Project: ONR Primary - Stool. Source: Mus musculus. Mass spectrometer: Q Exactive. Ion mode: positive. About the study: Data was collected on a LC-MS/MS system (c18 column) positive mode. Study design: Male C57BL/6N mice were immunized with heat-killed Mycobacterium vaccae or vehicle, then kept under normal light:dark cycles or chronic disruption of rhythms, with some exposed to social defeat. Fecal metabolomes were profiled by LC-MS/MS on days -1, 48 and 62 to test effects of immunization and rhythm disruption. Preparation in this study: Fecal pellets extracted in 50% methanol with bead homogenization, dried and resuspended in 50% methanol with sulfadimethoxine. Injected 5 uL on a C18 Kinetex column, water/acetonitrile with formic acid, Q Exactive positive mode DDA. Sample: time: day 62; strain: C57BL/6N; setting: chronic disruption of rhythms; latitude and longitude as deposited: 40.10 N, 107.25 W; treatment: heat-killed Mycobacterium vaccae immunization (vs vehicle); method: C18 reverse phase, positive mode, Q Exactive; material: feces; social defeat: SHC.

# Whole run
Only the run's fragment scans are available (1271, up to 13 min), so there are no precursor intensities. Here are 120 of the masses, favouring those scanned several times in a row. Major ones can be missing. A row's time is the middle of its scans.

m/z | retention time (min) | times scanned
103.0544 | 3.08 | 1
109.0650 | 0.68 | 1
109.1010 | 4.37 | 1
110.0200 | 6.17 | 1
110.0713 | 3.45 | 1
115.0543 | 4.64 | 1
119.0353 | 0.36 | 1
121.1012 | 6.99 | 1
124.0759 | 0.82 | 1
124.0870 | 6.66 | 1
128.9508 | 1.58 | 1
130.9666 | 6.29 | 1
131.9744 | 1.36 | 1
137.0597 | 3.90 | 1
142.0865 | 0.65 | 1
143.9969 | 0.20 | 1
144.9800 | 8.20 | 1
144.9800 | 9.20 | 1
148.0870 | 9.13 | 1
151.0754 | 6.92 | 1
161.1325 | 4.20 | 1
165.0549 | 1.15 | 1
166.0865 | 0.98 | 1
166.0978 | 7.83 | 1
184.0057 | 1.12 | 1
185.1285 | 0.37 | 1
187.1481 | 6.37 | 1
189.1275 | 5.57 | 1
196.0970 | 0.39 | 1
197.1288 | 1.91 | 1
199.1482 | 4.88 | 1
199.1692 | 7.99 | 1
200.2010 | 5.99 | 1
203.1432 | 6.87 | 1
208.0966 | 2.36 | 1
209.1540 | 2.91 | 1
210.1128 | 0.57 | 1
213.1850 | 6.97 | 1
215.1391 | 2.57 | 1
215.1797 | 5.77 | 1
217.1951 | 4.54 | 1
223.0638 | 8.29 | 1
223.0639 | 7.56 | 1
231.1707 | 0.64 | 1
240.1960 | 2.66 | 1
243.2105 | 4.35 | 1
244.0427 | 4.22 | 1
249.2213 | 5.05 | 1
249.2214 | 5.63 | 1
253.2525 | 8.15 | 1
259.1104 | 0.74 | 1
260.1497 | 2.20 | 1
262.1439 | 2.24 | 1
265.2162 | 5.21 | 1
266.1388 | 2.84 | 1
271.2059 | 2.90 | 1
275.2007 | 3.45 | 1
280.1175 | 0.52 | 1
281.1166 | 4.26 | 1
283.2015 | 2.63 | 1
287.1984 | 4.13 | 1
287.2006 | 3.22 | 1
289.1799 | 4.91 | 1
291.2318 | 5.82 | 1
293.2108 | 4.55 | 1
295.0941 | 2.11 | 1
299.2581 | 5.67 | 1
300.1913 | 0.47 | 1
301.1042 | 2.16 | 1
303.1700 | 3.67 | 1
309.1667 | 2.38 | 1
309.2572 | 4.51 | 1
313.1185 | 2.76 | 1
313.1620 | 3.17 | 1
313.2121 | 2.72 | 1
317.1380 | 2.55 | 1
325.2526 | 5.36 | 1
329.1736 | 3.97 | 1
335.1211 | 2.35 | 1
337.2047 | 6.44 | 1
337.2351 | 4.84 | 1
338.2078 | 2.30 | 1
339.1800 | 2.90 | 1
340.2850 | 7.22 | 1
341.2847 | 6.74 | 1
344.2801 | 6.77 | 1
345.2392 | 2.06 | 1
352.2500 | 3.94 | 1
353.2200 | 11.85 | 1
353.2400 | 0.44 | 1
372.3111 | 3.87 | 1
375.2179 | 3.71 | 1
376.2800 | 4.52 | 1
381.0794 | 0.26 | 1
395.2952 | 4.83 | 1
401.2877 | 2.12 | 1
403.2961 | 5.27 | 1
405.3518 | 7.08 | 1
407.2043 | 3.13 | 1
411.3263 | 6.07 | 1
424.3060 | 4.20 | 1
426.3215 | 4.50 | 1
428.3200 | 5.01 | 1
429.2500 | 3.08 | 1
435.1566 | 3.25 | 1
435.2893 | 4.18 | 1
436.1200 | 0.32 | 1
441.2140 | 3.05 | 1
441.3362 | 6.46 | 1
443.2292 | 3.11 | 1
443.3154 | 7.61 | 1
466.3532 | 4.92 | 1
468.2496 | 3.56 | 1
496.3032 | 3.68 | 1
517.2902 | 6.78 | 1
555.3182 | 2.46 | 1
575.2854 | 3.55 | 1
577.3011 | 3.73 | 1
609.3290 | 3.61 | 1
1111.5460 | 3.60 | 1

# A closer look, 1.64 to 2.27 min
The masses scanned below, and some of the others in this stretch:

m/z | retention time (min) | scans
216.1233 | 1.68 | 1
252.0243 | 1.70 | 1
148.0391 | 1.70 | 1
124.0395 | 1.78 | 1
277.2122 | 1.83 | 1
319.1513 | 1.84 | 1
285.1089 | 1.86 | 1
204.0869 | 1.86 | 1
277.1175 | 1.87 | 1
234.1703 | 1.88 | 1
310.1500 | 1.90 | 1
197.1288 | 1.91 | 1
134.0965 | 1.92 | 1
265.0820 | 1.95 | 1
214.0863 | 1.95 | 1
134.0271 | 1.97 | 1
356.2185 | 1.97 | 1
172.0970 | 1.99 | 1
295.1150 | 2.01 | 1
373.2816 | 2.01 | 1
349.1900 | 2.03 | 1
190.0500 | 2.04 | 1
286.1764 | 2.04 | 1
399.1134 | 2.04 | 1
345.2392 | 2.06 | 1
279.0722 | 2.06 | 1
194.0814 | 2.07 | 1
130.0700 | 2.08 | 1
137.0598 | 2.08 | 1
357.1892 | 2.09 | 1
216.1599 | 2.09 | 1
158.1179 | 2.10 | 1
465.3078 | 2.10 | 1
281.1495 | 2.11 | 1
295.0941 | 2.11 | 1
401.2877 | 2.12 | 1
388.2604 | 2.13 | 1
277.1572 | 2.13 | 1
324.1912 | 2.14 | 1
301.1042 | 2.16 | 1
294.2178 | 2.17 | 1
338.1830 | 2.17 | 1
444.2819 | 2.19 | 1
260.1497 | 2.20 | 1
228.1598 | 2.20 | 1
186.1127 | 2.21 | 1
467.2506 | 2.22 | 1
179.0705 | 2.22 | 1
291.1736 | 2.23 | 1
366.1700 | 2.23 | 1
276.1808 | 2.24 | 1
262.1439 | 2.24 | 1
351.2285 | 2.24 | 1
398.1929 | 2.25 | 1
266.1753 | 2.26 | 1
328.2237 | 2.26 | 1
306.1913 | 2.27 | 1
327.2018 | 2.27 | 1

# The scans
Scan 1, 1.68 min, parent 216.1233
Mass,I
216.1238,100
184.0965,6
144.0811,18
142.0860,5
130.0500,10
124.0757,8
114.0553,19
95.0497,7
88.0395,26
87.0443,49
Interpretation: The ion is C10H18NO4+. Class: Carboxylic acids and derivatives.
Peak formulas, by exact mass: 87.0443 C4H7O2+; 88.0395 C3H6NO2+; 95.0497 C6H7O+; 114.0553 C5H8NO2+; 124.0757 C7H10NO+ (loss of C3H8O3); 130.0500 C5H8NO3+ (loss of C5H10O); 142.0860 C7H12NO2+ (loss of C3H6O2); 144.0811 C10H10N+; 184.0965 C9H14NO3+ (loss of CH4O); 216.1238 precursor

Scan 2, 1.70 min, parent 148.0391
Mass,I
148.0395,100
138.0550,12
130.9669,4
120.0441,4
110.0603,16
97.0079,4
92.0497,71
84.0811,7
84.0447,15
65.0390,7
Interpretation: The ion is C8H6NO2+.
Peak formulas, by exact mass: 65.0390 C5H5+ (loss of C3HNO2); 92.0497 C6H6N+ (loss of C2O2); 120.0441 C7H6NO+ (loss of CO); 148.0395 precursor

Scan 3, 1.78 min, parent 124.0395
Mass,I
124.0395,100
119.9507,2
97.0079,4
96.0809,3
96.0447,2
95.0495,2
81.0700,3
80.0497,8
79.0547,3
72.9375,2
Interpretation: [M+H]+ of C6H5NO2; best candidate, uncertain: nicotinic acid, O=C(O)c1cccnc1.

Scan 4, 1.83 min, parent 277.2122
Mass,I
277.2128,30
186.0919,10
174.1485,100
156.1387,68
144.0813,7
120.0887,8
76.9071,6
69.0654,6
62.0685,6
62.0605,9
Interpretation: Best ion formula, uncertain: C13H29N2O4+.
Peak formulas, by exact mass: 62.0605 C2H8NO+; 144.0813 C10H10N+; 156.1387 C9H18NO+; 174.1485 C9H20NO2+; 277.2128 precursor

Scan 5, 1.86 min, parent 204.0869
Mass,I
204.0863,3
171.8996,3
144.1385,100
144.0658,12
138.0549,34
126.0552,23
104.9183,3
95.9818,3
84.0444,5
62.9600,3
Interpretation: The ion is C8H14NO5+. Some main peaks are unassigned, so the spectrum may be mixed.

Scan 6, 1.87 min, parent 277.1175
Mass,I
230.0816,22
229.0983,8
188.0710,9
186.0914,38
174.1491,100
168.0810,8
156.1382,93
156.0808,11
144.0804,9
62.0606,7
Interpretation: By mass alone: 156.0808 C11H10N+, 62.0606 C2H8NO+. Formula: undetermined. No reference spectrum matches.

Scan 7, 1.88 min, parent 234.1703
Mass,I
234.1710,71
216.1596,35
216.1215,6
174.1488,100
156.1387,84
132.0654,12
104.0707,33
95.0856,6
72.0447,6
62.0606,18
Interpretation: Ion C11H24NO4+, likely [M+H]+ of C11H23NO4; structure open.
Peak formulas, by exact mass: 62.0606 C2H8NO+; 72.0447 C3H6NO+; 95.0856 C7H11+; 104.0707 C4H10NO2+; 132.0654 C5H10NO3+; 156.1387 C9H18NO+ (loss of C2H6O3); 174.1488 C9H20NO2+ (loss of C2H4O2); 216.1596 C11H22NO3+ (loss of H2O); 234.1710 precursor
Candidates for C11H23NO4 [M+H]+, with the chance of each: 0.10 CCCCCC(O)C(CC(=O)O)NCCO (in silico); 0.90 none of these

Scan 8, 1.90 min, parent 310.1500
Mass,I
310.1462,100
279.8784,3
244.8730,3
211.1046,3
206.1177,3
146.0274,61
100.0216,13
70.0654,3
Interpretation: Best ion formula, uncertain: C16H24NO3S+.
Peak formulas, by exact mass: 70.0654 C4H8N+; 100.0216 C4H6NS+; 146.0274 C5H8NO2S+; 206.1177 C12H16NO2+; 310.1462 precursor
Candidates for C16H23NO3S [M+H]+, with the chance of each: 0.09 CCC(C)(C)c1ccc(OCC2NC(C(=O)O)CS2)cc1; 0.08 Cc1ccc(C(C)(C)C)c(OCC2NC(C(=O)O)CS2)c1; 0.83 none of these

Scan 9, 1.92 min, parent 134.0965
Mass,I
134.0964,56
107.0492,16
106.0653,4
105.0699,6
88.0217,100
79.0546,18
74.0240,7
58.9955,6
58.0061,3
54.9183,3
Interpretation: The ion is C9H12N+. Possibly formed in the source.

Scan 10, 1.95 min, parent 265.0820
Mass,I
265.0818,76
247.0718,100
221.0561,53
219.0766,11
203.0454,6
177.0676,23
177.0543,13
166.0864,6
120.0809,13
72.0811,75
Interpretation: Best ion formula, uncertain: C12H13N2O5+.
Peak formulas, by exact mass: 120.0809 C8H10N+; 166.0864 C9H12NO2+ (loss of C3HNO3); 177.0543 C10H9O3+ (loss of C2H4N2O2); 203.0454 C10H7N2O3+ (loss of C2H6O2); 219.0766 C11H11N2O3+ (loss of CH2O2); 221.0561 C10H9N2O4+ (loss of C2H4O); 247.0718 C12H11N2O4+ (loss of H2O); 265.0818 precursor

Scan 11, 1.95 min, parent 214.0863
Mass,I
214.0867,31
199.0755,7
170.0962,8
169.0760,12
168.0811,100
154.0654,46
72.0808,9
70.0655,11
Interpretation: The ion is C13H12NO2+.
Peak formulas, by exact mass: 154.0654 C11H8N+ (loss of C2H4O2); 168.0811 C12H10N+ (loss of CH2O2); 170.0962 C12H12N+ (loss of CO2); 214.0867 precursor

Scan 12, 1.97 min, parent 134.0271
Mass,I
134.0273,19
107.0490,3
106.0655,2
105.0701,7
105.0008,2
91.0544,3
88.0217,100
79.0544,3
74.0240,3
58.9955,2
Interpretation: Likely Thiazolidine-4-carboxylic acid, O=C(O)C1CSCN1 (C4H7NO2S, [M+H]+). Class: Carboxylic acids and derivatives.
Peak formulas, by exact mass: 88.0217 C3H6NS+ (loss of CH2O2); 134.0273 precursor
Candidates for C4H7NO2S [M+H]+, with the chance of each: 0.83 Thiazolidine-4-carboxylic acid, O=C(O)C1CSCN1; 0.17 none of these

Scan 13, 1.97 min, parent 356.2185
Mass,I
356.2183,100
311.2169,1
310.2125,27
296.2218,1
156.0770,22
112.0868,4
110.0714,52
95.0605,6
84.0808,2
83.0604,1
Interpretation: Best ion formula, uncertain: C17H30N3O5+. Class: Carboxylic acids and derivatives. This scan alone may not settle the call.
Peak formulas, by exact mass: 95.0605 C5H7N2+; 110.0714 C5H8N3+; 112.0868 C5H10N3+; 156.0770 C6H10N3O2+; 310.2125 C16H28N3O3+ (loss of CH2O2); 356.2183 precursor

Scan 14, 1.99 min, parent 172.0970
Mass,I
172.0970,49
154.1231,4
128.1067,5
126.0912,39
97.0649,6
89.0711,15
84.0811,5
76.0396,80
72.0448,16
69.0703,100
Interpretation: The ion is C8H14NO3+. Class: Carboxylic acids and derivatives.
Peak formulas, by exact mass: 69.0703 C5H9+; 72.0448 C3H6NO+; 76.0396 C2H6NO2+ (loss of C6H8O); 84.0811 C5H10N+ (loss of C3H4O3); 97.0649 C6H9O+ (loss of C2H5NO2); 126.0912 C7H12NO+ (loss of CH2O2); 128.1067 C7H14NO+ (loss of CO2); 172.0970 precursor

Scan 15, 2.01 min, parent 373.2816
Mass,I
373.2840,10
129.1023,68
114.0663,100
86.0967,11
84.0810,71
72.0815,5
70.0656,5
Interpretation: [M+H]+ of C18H36N4O4; a weak lead is Leu-Lys-Leu, CC(C)CC(N)C(=O)NC(CCCCN)C(=O)NC(CC(C)C)C(=O)O or something close to it. This scan alone may not settle the call.
Peak formulas, by exact mass: 70.0656 C4H8N+; 72.0815 C4H10N+; 84.0810 C5H10N+; 86.0967 C5H12N+; 114.0663 C4H8N3O+; 129.1023 C6H13N2O+; 373.2840 precursor

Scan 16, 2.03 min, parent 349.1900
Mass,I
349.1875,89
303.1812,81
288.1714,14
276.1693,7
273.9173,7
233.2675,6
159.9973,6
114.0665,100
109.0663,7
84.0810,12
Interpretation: Best ion formula, uncertain: C17H25N4O4+.
Peak formulas, by exact mass: 84.0810 C5H10N+; 114.0665 C4H8N3O+; 288.1714 C16H22N3O2+ (loss of CH3NO2); 303.1812 C16H23N4O2+ (loss of CH2O2); 349.1875 precursor

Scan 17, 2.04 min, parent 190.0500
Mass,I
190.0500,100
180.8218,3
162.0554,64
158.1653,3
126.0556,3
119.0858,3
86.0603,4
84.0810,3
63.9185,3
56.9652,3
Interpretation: Ion C10H8NO3+, likely [M+H]+ of C10H7NO3; structure open.
Peak formulas, by exact mass: 162.0554 C9H8NO2+ (loss of CO); 190.0500 precursor
Candidates for C10H7NO3 [M+H]+, with the chance of each: 0.50 Kynurenic acid, O=C(O)c1cc(=O)c2ccccc2[nH]1; 0.07 (8-hydroxyquinolin-2-yl) formate, O=COc1ccc2cccc(O)c2n1; 0.05 4-acetyl-1,3-benzoxazole-2-carbaldehyde, CC(=O)c1cccc2oc(C=O)nc12; 0.38 none of these

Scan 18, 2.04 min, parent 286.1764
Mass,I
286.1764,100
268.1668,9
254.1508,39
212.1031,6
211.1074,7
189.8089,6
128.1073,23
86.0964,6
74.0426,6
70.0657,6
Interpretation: The ion is C13H24N3O4+.
Peak formulas, by exact mass: 70.0657 C4H8N+; 86.0964 C5H12N+; 128.1073 C7H14NO+; 211.1074 C10H15N2O3+ (loss of C3H9NO); 212.1031 C9H14N3O3+ (loss of C4H10O); 254.1508 C12H20N3O3+ (loss of CH4O); 268.1668 C13H22N3O3+ (loss of H2O); 286.1764 precursor

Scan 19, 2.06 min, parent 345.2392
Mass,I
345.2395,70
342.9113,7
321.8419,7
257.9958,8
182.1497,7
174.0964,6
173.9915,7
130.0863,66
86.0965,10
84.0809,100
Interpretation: By mass alone: 130.0863 C6H12NO2+, 86.0965 C5H12N+, 84.0809 C5H10N+. Often a marker: 84.0809 (lysine or pipecolate immonium); isomers are possible. Tentative formulas, best first: C17H33N2O5+, score 0.14. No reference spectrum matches.

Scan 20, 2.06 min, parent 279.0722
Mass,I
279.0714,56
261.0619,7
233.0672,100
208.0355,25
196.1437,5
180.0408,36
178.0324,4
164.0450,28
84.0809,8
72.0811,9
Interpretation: Ion C11H11N4O5+, likely [M+H]+ of C11H10N4O5; structure open. Class: Carboxylic acids and derivatives.
Peak formulas, by exact mass: 164.0450 C7H6N3O2+; 180.0408 C7H6N3O3+ (loss of C4H5NO2); 208.0355 C8H6N3O4+ (loss of C3H5NO); 233.0672 C10H9N4O3+ (loss of CH2O2); 261.0619 C11H9N4O4+ (loss of H2O); 279.0714 precursor
Candidates for C11H10N4O5 [M+H]+, with the chance of each: 0.13 CC(NC(=O)c1ccc2c(=O)[nH]c(=O)[nH]c2n1)C(=O)O (in silico); 0.87 none of these

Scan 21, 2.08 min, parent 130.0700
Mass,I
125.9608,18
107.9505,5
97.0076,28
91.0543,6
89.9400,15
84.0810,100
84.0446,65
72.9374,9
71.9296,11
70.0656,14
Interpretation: By mass alone: 84.0810 C5H10N+, 70.0656 C4H8N+. Often a marker: 84.0810 (lysine or pipecolate immonium); isomers are possible. Formula: undetermined. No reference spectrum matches.

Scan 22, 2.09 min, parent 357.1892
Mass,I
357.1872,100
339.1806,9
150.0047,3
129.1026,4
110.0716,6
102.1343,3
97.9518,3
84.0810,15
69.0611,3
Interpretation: By mass alone: 129.1026 C6H13N2O+, 110.0716 C5H8N3+, 84.0810 C5H10N+. Often a marker: 110.0716 (histidine immonium), 84.0810 (lysine or pipecolate immonium); isomers are possible. Formula: undetermined. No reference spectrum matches.

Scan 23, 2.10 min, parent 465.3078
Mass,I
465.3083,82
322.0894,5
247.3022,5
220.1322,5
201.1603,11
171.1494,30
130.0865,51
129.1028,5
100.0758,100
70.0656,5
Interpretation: Ion C24H41N4O5+, likely [M+H]+ of C24H40N4O5; structure open. This scan alone may not settle the call.
Peak formulas, by exact mass: 70.0656 C4H8N+; 100.0758 C5H10NO+; 129.1028 C6H13N2O+; 130.0865 C6H12NO2+; 171.1494 C9H19N2O+; 201.1603 C10H21N2O2+; 465.3083 precursor

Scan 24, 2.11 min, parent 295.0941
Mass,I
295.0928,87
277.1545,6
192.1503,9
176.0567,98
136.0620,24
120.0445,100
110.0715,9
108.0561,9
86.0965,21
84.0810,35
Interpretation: The ion is C14H11N6O2+. Class: Pteridines and derivatives.
Peak formulas, by exact mass: 108.0561 C5H6N3+; 120.0445 C7H6NO+; 136.0620 C5H6N5+; 176.0567 C7H6N5O+; 295.0928 precursor

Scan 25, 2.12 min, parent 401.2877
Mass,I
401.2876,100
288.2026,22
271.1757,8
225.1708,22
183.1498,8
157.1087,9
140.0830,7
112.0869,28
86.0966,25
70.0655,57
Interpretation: [M+H]+ of C18H36N6O4; a weak lead is Arg-Ile-Ile, CCC(C)C(NC(=O)C(NC(=O)C(N)CCCN=C(N)N)C(C)CC)C(=O)O or something close to it. Class: Polypeptides.
Peak formulas, by exact mass: 70.0655 C4H8N+; 86.0966 C5H12N+; 112.0869 C5H10N3+; 140.0830 C6H10N3O+; 157.1087 C6H13N4O+; 183.1498 C10H19N2O+; 225.1708 C11H21N4O+; 288.2026 C12H26N5O3+; 401.2876 precursor
Candidates for C18H36N6O4 [M+H]+, with the chance of each: 0.10 Arg-Ile-Ile, CCC(C)C(NC(=O)C(NC(=O)C(N)CCCN=C(N)N)C(C)CC)C(=O)O; 0.05 Arg-Leu-Leu, CC(C)CC(NC(=O)C(CC(C)C)NC(=O)C(N)CCCN=C(N)N)C(=O)O; 0.04 Arg-Leu-Ile, CCC(C)C(NC(=O)C(CC(C)C)NC(=O)C(N)CCCN=C(N)N)C(=O)O; 0.81 none of these

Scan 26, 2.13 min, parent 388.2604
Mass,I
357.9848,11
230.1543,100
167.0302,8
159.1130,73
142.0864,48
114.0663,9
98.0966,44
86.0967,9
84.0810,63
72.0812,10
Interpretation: By mass alone: 159.1130 C7H15N2O2+, 142.0864 C7H12NO2+, 114.0663 C4H8N3O+, 98.0966 C6H12N+, 86.0967 C5H12N+, 84.0810 C5H10N+, 72.0812 C4H10N+. Often a marker: 84.0810 (lysine or pipecolate immonium); isomers are possible. Tentative formulas, best first: C22H34N3O3+, score 0.14. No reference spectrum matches.

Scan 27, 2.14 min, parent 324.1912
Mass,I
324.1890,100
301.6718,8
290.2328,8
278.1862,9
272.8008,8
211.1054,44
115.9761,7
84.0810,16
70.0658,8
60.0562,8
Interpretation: Losses from the precursor: CH2O2 to 278.1862. By mass alone: 84.0810 C5H10N+, 70.0658 C4H8N+. Often a marker: 84.0810 (lysine or pipecolate immonium), 70.0658 (proline immonium); isomers are possible. Formula: undetermined. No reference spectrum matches.

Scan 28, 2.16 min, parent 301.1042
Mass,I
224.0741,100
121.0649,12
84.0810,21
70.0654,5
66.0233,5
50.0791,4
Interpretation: Tentative formulas, best first: C13H21N2O2S2+, score 0.72. Top candidate: [M+H]+ of C13H20N2O2S2. If C13H21N2O2S2+: fragments: 224.0741 C11H14NO2S+, 121.0649 C8H9O+, 84.0810 C5H10N+, 70.0654 C4H8N+. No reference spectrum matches.

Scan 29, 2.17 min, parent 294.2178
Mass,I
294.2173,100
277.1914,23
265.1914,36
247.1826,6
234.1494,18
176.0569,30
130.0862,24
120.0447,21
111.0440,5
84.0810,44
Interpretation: Best ion formula, uncertain: C16H28N3O2+.
Peak formulas, by exact mass: 84.0810 C5H10N+; 111.0440 C6H7O2+; 120.0447 C7H6NO+; 130.0862 C6H12NO2+; 234.1494 C14H20NO2+ (loss of C2H8N2); 265.1914 C15H25N2O2+ (loss of CH3N); 277.1914 C16H25N2O2+ (loss of NH3); 294.2173 precursor

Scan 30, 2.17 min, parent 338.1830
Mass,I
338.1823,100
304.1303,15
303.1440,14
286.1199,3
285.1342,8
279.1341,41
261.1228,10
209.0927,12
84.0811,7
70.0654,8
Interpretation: [M+H]+ of C15H23N5O4; probably Arginyltyrosine, N=C(N)NCCCC(N)C(=O)NC(Cc1ccc(O)cc1)C(=O)O or a near isomer. This scan alone may not settle the call.
Peak formulas, by exact mass: 70.0654 C4H8N+; 84.0811 C5H10N+; 209.0927 C10H13N2O3+; 279.1341 C14H19N2O4+ (loss of CH5N3); 285.1342 C15H17N4O2+ (loss of 2 H2O + NH3); 338.1823 precursor

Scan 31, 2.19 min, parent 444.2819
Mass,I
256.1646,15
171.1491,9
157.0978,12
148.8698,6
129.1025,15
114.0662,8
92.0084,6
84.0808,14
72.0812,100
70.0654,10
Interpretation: Ion C20H38N5O6+, likely [M+H]+ of C20H37N5O6; structure open. Class: Carboxylic acids and derivatives.
Peak formulas, by exact mass: 70.0654 C4H8N+; 72.0812 C4H10N+; 84.0808 C5H10N+; 114.0662 C4H8N3O+; 129.1025 C6H13N2O+; 157.0978 C7H13N2O2+; 171.1491 C9H19N2O+
Candidates for C20H37N5O6 [M+H]+, with the chance of each: 0.12 CC(NC(=O)C(NC(=O)C(NC(=O)C(NC(=O)CN)C(C)C)C(C)C)C(C)C)C(=O)O (in silico); 0.03 CC(NC(=O)C(NC(=O)C(NC(=O)CN)C(C)C)C(C)C)C(=O)NC(C(=O)O)C(C)C (in silico); 0.85 none of these

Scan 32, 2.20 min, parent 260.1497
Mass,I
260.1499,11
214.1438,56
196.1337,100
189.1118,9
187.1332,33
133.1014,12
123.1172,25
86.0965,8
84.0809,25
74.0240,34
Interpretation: Ion C12H22NO5+, likely [M+H]+ of C12H21NO5; structure open.
Peak formulas, by exact mass: 74.0240 C2H4NO2+; 84.0809 C5H10N+; 86.0965 C5H12N+; 123.1172 C9H15+; 133.1014 C10H13+; 187.1332 C10H19O3+ (loss of C2H3NO2); 189.1118 C9H17O4+ (loss of C3H5NO); 196.1337 C11H18NO2+ (loss of CH2O2 + H2O); 214.1438 C11H20NO3+ (loss of CH2O2); 260.1499 precursor

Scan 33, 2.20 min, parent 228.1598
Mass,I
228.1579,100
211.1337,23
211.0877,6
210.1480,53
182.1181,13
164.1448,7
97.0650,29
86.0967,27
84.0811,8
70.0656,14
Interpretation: Losses from the precursor: NH3 to 211.1337, C2H6O to 182.1181, CH2O2 + H2O to 164.1448. By mass alone: 97.0650 C6H9O+, 86.0967 C5H12N+, 84.0811 C5H10N+, 70.0656 C4H8N+. Often a marker: 86.0967 (leucine or isoleucine immonium), 84.0811 (lysine or pipecolate immonium), 70.0656 (proline immonium); isomers are possible. Formula: undetermined. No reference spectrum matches.

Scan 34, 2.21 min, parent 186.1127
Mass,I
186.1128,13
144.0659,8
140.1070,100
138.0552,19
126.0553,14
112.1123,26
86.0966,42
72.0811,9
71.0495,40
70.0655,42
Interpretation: The ion is C9H16NO3+.
Peak formulas, by exact mass: 70.0655 C4H8N+; 71.0495 C4H7O+; 72.0811 C4H10N+; 86.0966 C5H12N+; 112.1123 C7H14N+ (loss of C2H2O3); 126.0553 C6H8NO2+ (loss of C3H8O); 138.0552 C7H8NO2+; 140.1070 C8H14NO+ (loss of CH2O2); 144.0659 C6H10NO3+ (loss of C3H6); 186.1128 precursor

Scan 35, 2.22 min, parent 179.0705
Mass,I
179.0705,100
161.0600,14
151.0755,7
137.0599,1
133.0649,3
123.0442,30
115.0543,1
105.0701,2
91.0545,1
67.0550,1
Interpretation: Ion C10H11O3+, likely [M+H]+ of C10H10O3; structure open.
Peak formulas, by exact mass: 105.0701 C8H9+ (loss of C2H2O3); 123.0442 C7H7O2+ (loss of C3H4O); 133.0649 C9H9O+ (loss of CH2O2); 151.0755 C9H11O2+ (loss of CO); 161.0600 C10H9O2+ (loss of H2O); 179.0705 precursor
Candidates for C10H10O3 [M+H]+, with the chance of each: 0.18 5,6-dihydroxy-2-methyl-2,3-dihydroinden-1-one, CC1Cc2cc(O)c(O)cc2C1=O; 0.04 3-(3,4-dihydroxyphenyl)-2-methylprop-2-enal, CC(C=O)=Cc1ccc(O)c(O)c1; 0.03 6,7-dihydroxy-3,4-dihydro-2H-naphthalen-1-one, O=C1CCCc2cc(O)c(O)cc21; 0.75 none of these

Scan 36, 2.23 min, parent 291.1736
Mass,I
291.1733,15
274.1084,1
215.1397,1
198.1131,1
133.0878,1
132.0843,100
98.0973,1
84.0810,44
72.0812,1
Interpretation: Ion C13H27N2O3S+, likely [M+H]+ of C13H26N2O3S; structure open. Class: Carboxylic acids and derivatives.
Peak formulas, by exact mass: 84.0810 C5H10N+; 132.0843 C6H14NS+; 291.1733 precursor

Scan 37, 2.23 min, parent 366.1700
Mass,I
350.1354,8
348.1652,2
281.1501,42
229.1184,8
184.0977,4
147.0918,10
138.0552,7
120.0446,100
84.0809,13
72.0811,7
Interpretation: Best ion formula, uncertain: C22H24NO4+.
Peak formulas, by exact mass: 72.0811 C4H10N+; 84.0809 C5H10N+; 120.0446 C7H6NO+; 138.0552 C7H8NO2+

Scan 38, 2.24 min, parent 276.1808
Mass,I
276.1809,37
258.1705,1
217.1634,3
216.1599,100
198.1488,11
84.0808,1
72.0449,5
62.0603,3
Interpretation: Ion C13H26NO5+, likely [M+H]+ of C13H25NO5; structure open.
Peak formulas, by exact mass: 72.0449 C3H6NO+; 198.1488 C11H20NO2+ (loss of C2H6O3); 216.1599 C11H22NO3+ (loss of C2H4O2); 276.1809 precursor

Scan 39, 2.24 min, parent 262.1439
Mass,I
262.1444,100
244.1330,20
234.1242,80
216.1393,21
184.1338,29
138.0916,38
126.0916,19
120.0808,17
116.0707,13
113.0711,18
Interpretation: Ion C15H20NO3+, likely [M+H]+ of C15H19NO3; structure open.
Peak formulas, by exact mass: 116.0707 C5H10NO2+; 120.0808 C8H10N+; 126.0916 C7H12NO+; 138.0916 C8H12NO+; 216.1393 C14H18NO+ (loss of CH2O2); 244.1330 C15H18NO2+ (loss of H2O); 262.1444 precursor
Candidates for C15H19NO3 [M+H]+, with the chance of each: 0.09 Ximoprofen, CC(C(=O)O)c1ccc(C2CCCC(=NO)C2)cc1; 0.07 2-(hex-2-enoylamino)-3-phenylpropanoic acid, CCCC=CC(=O)NC(Cc1ccccc1)C(=O)O (in silico); 0.84 none of these

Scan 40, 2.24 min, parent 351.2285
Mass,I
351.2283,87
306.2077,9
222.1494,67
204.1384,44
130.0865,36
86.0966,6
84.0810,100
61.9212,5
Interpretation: Tentative formulas, best first: C19H31N2O4+, score 0.84. Top candidate: [M+H]+ of C19H30N2O4. If C19H31N2O4+: fragments: 306.2077 C18H28NO3+, 222.1494 C13H20NO2+, 204.1384 C13H18NO+, 130.0865 C6H12NO2+, 86.0966 C5H12N+, 84.0810 C5H10N+. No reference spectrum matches.

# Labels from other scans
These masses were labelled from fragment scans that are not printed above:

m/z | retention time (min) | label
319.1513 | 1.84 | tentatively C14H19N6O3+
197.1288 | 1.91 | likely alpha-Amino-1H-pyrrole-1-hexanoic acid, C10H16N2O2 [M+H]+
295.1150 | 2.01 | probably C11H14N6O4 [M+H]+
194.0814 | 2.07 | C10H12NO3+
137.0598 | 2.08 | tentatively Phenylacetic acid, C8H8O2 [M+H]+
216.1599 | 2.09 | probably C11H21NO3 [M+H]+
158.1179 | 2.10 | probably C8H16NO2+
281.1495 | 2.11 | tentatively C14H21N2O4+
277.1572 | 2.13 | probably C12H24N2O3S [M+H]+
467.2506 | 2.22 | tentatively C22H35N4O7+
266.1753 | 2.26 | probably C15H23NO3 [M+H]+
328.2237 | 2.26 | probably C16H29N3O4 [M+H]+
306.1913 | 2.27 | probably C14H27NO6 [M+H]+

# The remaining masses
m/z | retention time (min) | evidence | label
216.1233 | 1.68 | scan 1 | C10H18NO4+
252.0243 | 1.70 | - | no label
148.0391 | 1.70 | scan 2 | C8H6NO2+
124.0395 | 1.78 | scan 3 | tentatively nicotinic acid, C6H5NO2 [M+H]+
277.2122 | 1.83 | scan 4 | tentatively C13H29N2O4+
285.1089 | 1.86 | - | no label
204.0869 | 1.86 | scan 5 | probably C8H14NO5+ (the spectrum may be mixed)
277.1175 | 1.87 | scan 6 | no label
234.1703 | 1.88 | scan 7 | probably C11H23NO4 [M+H]+
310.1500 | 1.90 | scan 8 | tentatively C16H24NO3S+
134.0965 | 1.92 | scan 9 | probably C9H12N+
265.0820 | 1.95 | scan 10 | tentatively C12H13N2O5+
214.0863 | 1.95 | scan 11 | C13H12NO2+
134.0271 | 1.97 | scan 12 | likely Thiazolidine-4-carboxylic acid, C4H7NO2S [M+H]+
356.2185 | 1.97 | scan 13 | tentatively C17H30N3O5+
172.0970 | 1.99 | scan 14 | C8H14NO3+
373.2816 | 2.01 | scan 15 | tentatively Leu-Lys-Leu or an isomer, C18H36N4O4 [M+H]+
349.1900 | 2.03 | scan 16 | tentatively C17H25N4O4+
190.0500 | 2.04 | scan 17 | probably C10H7NO3 [M+H]+
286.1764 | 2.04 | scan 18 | C13H24N3O4+
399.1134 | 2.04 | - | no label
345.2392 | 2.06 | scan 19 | no label
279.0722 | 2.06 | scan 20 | probably C11H10N4O5 [M+H]+
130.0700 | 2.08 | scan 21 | no label
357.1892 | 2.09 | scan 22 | no label
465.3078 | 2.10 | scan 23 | probably C24H40N4O5 [M+H]+
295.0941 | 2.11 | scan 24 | C14H11N6O2+
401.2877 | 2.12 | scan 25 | tentatively Arg-Ile-Ile or an isomer, C18H36N6O4 [M+H]+
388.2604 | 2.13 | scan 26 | no label
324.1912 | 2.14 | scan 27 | no label
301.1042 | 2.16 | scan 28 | no label
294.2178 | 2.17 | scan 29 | tentatively C16H28N3O2+
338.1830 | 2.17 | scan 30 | likely Arginyltyrosine or an isomer, C15H23N5O4 [M+H]+
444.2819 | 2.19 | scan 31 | probably C20H37N5O6 [M+H]+
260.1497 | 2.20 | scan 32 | probably C12H21NO5 [M+H]+
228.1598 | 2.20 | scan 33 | no label
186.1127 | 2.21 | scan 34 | C9H16NO3+
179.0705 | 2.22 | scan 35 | probably C10H10O3 [M+H]+
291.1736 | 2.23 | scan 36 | probably C13H26N2O3S [M+H]+
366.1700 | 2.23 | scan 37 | tentatively C22H24NO4+
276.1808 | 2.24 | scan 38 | probably C13H25NO5 [M+H]+
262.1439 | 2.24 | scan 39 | probably C15H19NO3 [M+H]+
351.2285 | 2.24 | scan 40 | no label
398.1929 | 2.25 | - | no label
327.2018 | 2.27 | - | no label